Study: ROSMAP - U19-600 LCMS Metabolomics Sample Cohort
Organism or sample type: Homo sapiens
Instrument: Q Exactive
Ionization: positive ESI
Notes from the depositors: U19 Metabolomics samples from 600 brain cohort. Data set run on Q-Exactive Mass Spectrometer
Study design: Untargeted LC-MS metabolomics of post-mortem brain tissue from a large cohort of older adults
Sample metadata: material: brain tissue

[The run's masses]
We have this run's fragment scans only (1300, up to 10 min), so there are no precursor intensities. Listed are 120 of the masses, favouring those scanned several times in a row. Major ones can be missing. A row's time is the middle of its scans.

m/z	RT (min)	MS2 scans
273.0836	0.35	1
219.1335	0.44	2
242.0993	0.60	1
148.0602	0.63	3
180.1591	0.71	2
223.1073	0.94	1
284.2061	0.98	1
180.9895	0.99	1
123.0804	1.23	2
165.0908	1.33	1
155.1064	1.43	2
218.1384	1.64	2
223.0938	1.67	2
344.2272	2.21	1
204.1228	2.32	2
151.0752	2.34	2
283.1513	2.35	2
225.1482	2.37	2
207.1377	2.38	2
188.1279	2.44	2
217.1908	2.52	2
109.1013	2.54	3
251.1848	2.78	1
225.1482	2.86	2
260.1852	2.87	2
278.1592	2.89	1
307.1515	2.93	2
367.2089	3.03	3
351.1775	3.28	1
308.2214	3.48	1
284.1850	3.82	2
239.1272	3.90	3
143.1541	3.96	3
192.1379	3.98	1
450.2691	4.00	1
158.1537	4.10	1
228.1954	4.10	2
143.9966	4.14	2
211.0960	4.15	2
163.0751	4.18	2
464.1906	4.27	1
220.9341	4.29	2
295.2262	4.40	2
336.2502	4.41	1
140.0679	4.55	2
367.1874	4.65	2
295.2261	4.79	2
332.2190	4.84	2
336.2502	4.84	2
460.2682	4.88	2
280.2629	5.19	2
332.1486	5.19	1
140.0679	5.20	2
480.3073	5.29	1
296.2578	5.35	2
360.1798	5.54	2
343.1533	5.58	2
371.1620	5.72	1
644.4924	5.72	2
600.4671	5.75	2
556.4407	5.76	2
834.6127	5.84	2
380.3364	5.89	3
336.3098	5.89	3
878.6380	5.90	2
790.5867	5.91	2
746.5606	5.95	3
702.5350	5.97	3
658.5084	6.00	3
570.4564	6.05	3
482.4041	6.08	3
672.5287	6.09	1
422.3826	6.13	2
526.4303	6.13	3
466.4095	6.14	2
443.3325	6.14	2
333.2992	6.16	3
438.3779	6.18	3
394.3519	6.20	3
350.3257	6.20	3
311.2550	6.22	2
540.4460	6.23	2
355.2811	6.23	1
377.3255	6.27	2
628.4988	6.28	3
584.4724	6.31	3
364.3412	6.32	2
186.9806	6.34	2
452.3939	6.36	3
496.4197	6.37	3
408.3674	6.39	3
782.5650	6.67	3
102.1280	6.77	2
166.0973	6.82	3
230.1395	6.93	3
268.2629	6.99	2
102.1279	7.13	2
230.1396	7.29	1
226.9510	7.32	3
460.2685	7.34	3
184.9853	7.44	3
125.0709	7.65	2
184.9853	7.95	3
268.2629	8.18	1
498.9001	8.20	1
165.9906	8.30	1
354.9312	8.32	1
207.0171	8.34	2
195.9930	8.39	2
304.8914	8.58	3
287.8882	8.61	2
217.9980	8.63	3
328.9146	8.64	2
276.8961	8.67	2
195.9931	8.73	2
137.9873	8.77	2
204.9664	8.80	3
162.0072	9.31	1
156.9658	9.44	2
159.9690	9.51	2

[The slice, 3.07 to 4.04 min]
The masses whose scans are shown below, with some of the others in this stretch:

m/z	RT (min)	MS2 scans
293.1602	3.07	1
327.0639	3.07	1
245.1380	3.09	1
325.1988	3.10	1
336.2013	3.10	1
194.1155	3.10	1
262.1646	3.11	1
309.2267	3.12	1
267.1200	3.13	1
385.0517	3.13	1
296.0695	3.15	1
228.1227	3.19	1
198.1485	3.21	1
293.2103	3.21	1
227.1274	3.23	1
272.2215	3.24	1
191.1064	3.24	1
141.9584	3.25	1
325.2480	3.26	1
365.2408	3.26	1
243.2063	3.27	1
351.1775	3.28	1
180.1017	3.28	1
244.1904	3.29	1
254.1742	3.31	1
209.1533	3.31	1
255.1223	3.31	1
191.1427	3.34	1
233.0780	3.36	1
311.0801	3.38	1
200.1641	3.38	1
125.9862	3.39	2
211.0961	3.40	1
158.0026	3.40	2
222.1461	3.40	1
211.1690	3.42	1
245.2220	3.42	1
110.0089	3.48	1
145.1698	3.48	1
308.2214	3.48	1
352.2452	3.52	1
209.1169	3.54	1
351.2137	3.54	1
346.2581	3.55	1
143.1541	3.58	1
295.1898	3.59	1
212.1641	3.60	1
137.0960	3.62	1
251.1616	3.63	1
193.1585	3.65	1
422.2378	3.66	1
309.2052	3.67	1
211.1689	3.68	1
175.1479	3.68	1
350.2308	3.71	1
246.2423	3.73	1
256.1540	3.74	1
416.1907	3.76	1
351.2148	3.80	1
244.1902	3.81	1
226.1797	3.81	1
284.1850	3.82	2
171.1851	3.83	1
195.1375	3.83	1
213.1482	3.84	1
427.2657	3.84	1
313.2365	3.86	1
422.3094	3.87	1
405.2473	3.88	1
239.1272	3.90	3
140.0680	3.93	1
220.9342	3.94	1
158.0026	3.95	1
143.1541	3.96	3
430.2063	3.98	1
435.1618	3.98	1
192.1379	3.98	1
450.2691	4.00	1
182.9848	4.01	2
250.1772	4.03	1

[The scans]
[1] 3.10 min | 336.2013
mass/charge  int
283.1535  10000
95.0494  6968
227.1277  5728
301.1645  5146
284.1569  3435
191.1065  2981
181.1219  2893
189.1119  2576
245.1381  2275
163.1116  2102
Tentatively the lipid MG 12:2;O3 (C15H26O7, [M+NH4]+). Confidence 0.71.

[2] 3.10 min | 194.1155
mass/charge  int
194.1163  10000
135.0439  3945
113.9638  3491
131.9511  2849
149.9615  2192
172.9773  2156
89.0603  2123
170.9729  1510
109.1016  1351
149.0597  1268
Likely inorganic or metal-containing ion. This scan alone may not settle the call. Confidence 0.78.

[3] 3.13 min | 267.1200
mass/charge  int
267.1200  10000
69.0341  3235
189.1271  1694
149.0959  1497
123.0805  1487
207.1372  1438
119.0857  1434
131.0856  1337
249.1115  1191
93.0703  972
C12H20NaO5+; most likely C12H20O5 as [M+Na]+. No structure assigned. This scan alone may not settle the call. Confidence 0.77.

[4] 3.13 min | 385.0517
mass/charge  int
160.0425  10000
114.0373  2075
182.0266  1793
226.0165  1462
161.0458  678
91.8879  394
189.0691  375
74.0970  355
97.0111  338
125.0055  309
Tentatively Ticarcillin, CC1(C)SC2C(NC(=O)C(C(=O)O)c3ccsc3)C(=O)N2C1C(=O)O or a related isomer (C15H16N2O6S2, [M+H]+). Confidence 0.55. Class: Peptidomimetics.

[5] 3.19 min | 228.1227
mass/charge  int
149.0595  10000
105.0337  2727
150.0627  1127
[M+NH4]+ of C11H14O4, probably 2-(2-Hydroxyethoxy)ethyl benzoate, O=C(OCCOCCO)c1ccccc1. Confidence 0.82. Class: Benzene and substituted derivatives.
Ranked candidates for C11H14O4 [M+NH4]+:
0.82 2-(2-Hydroxyethoxy)ethyl benzoate, O=C(OCCOCCO)c1ccccc1
0.18 something else

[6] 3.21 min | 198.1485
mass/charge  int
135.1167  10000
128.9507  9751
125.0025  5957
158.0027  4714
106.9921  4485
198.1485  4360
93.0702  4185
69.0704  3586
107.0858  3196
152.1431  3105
Ion formula probably C11H20NO2+. Confidence 0.88.

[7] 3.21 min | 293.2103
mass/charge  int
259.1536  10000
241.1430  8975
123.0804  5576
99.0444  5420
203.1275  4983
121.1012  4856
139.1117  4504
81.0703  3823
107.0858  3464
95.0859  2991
Ion formula C18H29O3+; adduct and structure open. Confidence 1.00.

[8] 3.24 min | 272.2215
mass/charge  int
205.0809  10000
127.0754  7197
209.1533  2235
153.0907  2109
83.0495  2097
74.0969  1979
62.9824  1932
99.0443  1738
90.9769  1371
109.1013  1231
Ion formula probably C15H30NO3+. Confidence 0.73.

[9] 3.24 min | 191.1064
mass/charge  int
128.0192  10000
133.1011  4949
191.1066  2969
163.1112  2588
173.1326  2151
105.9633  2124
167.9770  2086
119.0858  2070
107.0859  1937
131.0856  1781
Ion formula C12H15O2+; adduct and structure open. Confidence 1.00.

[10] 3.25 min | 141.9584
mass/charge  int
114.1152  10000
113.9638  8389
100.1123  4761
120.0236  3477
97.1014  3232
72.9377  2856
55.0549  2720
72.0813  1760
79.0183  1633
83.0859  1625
Likely iron adduct ion: FeC3H4NO2+. Confidence 0.97.

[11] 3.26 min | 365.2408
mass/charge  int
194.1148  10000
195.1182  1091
Ion formula probably C18H34N2NaO4+. Confidence 0.81.

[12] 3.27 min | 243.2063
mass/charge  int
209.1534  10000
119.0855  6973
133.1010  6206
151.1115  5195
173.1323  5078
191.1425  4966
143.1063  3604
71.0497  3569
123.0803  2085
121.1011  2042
Ion formula probably C13H27N2O2+. The call may need more than this one scan. Confidence 0.73.

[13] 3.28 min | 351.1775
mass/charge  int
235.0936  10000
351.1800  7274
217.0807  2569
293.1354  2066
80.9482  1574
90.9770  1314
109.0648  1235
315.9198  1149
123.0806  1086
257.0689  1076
C17H28NaO6+; most likely C17H28O6 as [M+Na]+. No structure assigned. This scan alone may not settle the call. Confidence 0.83.

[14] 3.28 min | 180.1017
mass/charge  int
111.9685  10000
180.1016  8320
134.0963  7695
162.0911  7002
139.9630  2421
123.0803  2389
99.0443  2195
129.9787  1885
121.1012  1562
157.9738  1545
C10H14NO2+; most likely C10H13NO2 as [M+H]+. No structure assigned. Confidence 0.92.

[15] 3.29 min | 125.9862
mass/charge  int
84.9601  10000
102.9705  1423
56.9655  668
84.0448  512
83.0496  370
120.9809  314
Likely calcium adduct ion: CaC3H4NO2+. Confidence 0.65.

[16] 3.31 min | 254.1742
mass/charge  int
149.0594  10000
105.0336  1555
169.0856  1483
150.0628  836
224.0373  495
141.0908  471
C14H24NO3+; most likely C14H20O3 as [M+NH4]+. No structure assigned. Much of the strong signal is not assigned to this ion.

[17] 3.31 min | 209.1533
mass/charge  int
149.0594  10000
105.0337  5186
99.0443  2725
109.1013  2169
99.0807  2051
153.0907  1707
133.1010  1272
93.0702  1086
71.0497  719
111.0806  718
C13H21O2+; most likely C13H20O2 as [M+H]+. No structure assigned. Confidence 0.87.

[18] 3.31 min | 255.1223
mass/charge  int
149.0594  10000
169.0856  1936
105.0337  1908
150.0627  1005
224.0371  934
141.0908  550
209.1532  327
Tentatively 2-[2-(2-hydroxyethoxy)ethoxy]ethyl benzoate, O=C(OCCOCCOCCO)c1ccccc1 (C13H18O5, [M+H]+). Confidence 0.61. Class: Benzene and substituted derivatives.
Ranked candidates for C13H18O5 [M+H]+:
0.61 2-[2-(2-hydroxyethoxy)ethoxy]ethyl benzoate, O=C(OCCOCCOCCO)c1ccccc1
0.39 something else

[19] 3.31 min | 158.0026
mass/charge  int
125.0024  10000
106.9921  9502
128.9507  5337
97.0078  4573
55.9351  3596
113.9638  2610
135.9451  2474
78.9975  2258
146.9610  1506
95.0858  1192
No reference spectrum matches. No formula scored well.

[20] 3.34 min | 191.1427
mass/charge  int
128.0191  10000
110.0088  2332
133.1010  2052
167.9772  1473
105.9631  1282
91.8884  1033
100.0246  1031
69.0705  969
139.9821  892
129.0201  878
Ion formula C13H19O+; adduct and structure open. This scan alone may not settle the call. Much of the strong signal is not assigned to this ion.

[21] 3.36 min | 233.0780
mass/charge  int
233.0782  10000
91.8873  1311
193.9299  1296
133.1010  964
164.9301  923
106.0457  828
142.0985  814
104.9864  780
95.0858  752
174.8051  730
Ion formula C11H14NaO4+; adduct and structure open. This scan alone may not settle the call.

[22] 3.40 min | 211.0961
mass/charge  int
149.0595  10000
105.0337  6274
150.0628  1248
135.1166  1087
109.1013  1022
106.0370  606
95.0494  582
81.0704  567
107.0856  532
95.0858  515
[M+H]+ of C11H14O4, probably 2-(2-Hydroxyethoxy)ethyl benzoate, O=C(OCCOCCO)c1ccccc1. Confidence 0.72. Class: Benzene and substituted derivatives.
Ranked candidates for C11H14O4 [M+H]+:
0.72 2-(2-Hydroxyethoxy)ethyl benzoate, O=C(OCCOCCO)c1ccccc1
0.28 something else

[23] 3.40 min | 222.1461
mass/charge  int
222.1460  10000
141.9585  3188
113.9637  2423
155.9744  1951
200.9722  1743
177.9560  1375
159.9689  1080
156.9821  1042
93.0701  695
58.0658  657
Ion formula C11H21NNaO2+; adduct and structure open. This ion alone may not settle the call. Much of the strong signal is not assigned to this ion.

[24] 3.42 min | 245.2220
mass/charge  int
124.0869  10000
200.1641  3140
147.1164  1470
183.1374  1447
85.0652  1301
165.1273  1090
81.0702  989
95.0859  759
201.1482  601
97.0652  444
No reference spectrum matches. No formula scored well. Losses from the precursor: C2H7N to 200.1641. Low-mass fragments fit 85.0652 C5H9O+.

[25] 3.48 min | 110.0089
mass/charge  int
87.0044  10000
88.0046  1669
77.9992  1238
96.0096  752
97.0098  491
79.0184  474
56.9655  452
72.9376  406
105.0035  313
Likely magnesium adduct ion: MgC3H4NO2+. Confidence 0.94.

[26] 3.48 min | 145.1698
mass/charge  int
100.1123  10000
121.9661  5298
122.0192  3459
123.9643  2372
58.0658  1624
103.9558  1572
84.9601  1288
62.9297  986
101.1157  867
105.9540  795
C8H21N2+; most likely C8H20N2 as [M+H]+. No structure assigned. Much of the strong signal is not assigned to this ion.

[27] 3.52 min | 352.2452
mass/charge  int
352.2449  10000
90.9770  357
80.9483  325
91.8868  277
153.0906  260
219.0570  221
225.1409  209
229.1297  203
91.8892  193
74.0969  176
Ion formula probably C18H35NNaO4+. This ion alone may not settle the call.

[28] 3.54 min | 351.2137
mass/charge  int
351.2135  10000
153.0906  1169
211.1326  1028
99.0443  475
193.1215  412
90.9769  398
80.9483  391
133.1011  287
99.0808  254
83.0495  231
C18H32NaO5+; most likely C18H32O5 as [M+Na]+. No structure assigned. This ion alone may not settle the call. Confidence 0.76.

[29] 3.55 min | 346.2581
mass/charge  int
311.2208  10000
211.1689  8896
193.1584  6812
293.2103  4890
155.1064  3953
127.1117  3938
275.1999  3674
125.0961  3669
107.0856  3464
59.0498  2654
Comes out with scan 28, and together they fit one molecule, C18H32O5, as [M+Na]+ there and [M+NH4]+ here. So this ion is probably C18H36NO5+.

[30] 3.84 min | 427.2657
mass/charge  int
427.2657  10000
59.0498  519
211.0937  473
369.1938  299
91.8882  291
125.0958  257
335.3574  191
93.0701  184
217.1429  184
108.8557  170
Ion formula C21H40NaO7+; adduct and structure open. This ion alone may not settle the call.

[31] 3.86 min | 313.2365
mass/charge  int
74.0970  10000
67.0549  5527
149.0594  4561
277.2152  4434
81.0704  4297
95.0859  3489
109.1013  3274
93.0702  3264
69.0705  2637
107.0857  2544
C18H33O4+; most likely C18H32O4 as [M+H]+. No structure assigned. Confidence 0.79.

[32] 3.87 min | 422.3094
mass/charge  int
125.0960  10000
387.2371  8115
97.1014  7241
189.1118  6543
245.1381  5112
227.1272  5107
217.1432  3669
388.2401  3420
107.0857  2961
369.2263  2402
C21H44NO7+; most likely C21H40O7 as [M+NH4]+. No structure assigned. This scan alone may not settle the call. Confidence 0.89.

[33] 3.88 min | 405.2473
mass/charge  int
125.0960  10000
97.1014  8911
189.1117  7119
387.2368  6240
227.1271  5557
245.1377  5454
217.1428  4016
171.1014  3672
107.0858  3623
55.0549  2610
Ion formula probably C20H37O8+.

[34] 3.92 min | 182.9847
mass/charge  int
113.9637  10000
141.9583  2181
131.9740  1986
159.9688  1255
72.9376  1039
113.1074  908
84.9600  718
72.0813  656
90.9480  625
Likely inorganic or metal-containing ion. Confidence 0.80.

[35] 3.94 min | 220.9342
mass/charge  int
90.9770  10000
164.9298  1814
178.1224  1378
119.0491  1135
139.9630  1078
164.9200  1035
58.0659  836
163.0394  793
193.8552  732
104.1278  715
Likely inorganic or metal-containing ion. Confidence 0.80.

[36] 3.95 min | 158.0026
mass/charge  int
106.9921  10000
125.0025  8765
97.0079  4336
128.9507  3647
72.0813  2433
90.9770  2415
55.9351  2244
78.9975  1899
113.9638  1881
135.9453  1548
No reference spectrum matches. No formula scored well.

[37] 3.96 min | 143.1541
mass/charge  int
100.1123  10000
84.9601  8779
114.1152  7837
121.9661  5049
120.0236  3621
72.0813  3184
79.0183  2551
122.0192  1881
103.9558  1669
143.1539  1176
C8H19N2+; most likely C8H18N2 as [M+H]+. No structure assigned. Much of the strong signal is not assigned to this ion.

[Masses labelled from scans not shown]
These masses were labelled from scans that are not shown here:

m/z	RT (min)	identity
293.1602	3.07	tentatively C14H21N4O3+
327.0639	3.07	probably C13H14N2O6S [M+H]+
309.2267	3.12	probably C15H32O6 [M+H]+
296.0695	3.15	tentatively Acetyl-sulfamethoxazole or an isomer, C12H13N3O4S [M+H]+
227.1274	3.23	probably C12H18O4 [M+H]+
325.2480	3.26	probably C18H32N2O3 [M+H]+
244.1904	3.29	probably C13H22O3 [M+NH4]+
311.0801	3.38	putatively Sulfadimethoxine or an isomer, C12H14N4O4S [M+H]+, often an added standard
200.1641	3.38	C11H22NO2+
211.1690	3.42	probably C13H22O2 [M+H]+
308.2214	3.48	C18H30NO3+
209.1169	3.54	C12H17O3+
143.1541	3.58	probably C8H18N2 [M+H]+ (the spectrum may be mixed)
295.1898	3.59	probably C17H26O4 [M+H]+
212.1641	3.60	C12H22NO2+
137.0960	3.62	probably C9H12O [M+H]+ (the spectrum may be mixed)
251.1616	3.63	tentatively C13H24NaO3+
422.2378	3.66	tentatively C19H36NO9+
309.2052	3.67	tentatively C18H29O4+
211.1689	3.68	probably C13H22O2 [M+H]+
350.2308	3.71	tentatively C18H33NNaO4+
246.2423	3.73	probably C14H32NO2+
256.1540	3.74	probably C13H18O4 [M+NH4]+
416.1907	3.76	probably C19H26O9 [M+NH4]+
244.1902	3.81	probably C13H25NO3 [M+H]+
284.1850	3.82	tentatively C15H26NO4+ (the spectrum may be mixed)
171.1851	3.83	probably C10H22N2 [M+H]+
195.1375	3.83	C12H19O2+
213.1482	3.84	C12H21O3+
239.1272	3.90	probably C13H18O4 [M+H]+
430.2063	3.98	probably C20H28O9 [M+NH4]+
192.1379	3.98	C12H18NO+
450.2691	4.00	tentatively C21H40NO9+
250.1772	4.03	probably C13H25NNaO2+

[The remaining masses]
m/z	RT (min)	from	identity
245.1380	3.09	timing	probably [M+H]+ of the molecule that gives 267.1200 (C12H20O5)
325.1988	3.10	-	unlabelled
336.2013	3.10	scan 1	tentatively MG 12:2;O3, C15H26O7 [M+NH4]+
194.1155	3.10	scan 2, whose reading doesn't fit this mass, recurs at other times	unlabelled (perhaps background, or a peak's tail)
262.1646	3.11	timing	probably [M+NH4]+ of the molecule that gives 267.1200 (C12H20O5)
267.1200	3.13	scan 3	probably C12H20O5 [M+Na]+
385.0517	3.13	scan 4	tentatively Ticarcillin or an isomer, C15H16N2O6S2 [M+H]+
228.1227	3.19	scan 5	likely 2-(2-Hydroxyethoxy)ethyl benzoate, C11H14O4 [M+NH4]+, usually a lab contaminant
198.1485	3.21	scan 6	tentatively C11H20NO2+
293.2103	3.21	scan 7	C18H29O3+
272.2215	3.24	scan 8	tentatively C15H30NO3+
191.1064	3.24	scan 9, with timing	probably [M+H-2H2O]+ of the molecule that gives 227.1274 (C12H18O4)
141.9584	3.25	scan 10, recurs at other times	probably an iron adduct ion (perhaps background, or a peak's tail)
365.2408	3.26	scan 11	tentatively C18H34N2NaO4+
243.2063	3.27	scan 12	tentatively C13H27N2O2+
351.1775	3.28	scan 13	probably C17H28O6 [M+Na]+
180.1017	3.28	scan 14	probably C10H13NO2 [M+H]+
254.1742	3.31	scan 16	probably C14H20O3 [M+NH4]+ (the spectrum may be mixed)
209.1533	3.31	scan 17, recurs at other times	probably C13H20O2 [M+H]+ (perhaps background, or a peak's tail)
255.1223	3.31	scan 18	tentatively 2-[2-(2-hydroxyethoxy)ethoxy]ethyl benzoate, C13H18O5 [M+H]+, usually a lab contaminant
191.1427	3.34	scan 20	probably C13H19O+ (the spectrum may be mixed)
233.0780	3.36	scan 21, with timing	probably [M+Na]+ of the molecule that gives 211.0961 (likely 2-(2-Hydroxyethoxy)ethyl benzoate), usually a lab contaminant
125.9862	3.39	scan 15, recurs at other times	probably a calcium adduct ion (perhaps background, or a peak's tail)
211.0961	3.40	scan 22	likely 2-(2-Hydroxyethoxy)ethyl benzoate, C11H14O4 [M+H]+, usually a lab contaminant
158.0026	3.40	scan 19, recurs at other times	unlabelled (perhaps background, or a peak's tail)
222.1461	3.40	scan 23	probably C11H21NNaO2+ (the spectrum may be mixed)
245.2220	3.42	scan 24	unlabelled
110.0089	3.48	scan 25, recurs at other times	probably a magnesium adduct ion (perhaps background, or a peak's tail)
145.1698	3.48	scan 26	probably C8H20N2 [M+H]+ (the spectrum may be mixed)
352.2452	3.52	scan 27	tentatively C18H35NNaO4+
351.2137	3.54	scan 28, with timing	probably [M+Na]+ of the molecule that gives 346.2581 (C18H32O5)
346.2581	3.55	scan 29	probably C18H32O5 [M+NH4]+
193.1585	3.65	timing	probably [M+H-H2O]+ of the molecule that gives 211.1689 (C13H22O2)
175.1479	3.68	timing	probably [M+H-2H2O]+ of the molecule that gives 211.1689 (C13H22O2)
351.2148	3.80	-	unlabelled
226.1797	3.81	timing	probably [M+H-H2O]+ of the molecule that gives 244.1902 (C13H25NO3)
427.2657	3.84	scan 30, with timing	probably [M+Na]+ of the molecule that gives 422.3094 (C21H40O7)
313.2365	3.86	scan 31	probably C18H32O4 [M+H]+
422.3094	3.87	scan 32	probably C21H40O7 [M+NH4]+
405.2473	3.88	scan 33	tentatively C20H37O8+
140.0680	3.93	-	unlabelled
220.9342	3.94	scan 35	probably an inorganic or metal-containing ion
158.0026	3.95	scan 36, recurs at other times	unlabelled (perhaps background, or a peak's tail)
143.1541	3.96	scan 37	probably C8H18N2 [M+H]+ (the spectrum may be mixed)
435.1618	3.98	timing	probably [M+Na]+ of the molecule that gives 430.2063 (C20H28O9)
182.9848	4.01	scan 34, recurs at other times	probably an inorganic or metal-containing ion (perhaps background, or a peak's tail)

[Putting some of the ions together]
- At 3.13 min, 3 masses probably come from one molecule, C12H20O5: 267.1200 [M+Na]+, 245.1380 [M+H]+ and 262.1646 [M+NH4]+.
- At 3.23 min, 2 masses probably come from one molecule, C12H18O4: 227.1274 [M+H]+ and 191.1064 [M+H-2H2O]+.
- At 3.40 min, 2 masses probably come from one molecule, likely 2-(2-Hydroxyethoxy)ethyl benzoate (C11H14O4), usually a lab contaminant: 211.0961 [M+H]+ and 233.0780 [M+Na]+.
- At 3.55 min, 2 masses probably come from one molecule, C18H32O5: 346.2581 [M+NH4]+ and 351.2137 [M+Na]+.
- At 3.68 min, 3 masses probably come from one molecule, C13H22O2: 211.1689 [M+H]+, 193.1585 [M+H-H2O]+ and 175.1479 [M+H-2H2O]+.
- At 3.81 min, 2 masses probably come from one molecule, C13H25NO3: 244.1902 [M+H]+ and 226.1797 [M+H-H2O]+.
- At 3.87 min, 2 masses probably come from one molecule, C21H40O7: 422.3094 [M+NH4]+ and 427.2657 [M+Na]+.
- At 3.98 min, 2 masses probably come from one molecule, C20H28O9: 430.2063 [M+NH4]+ and 435.1618 [M+Na]+.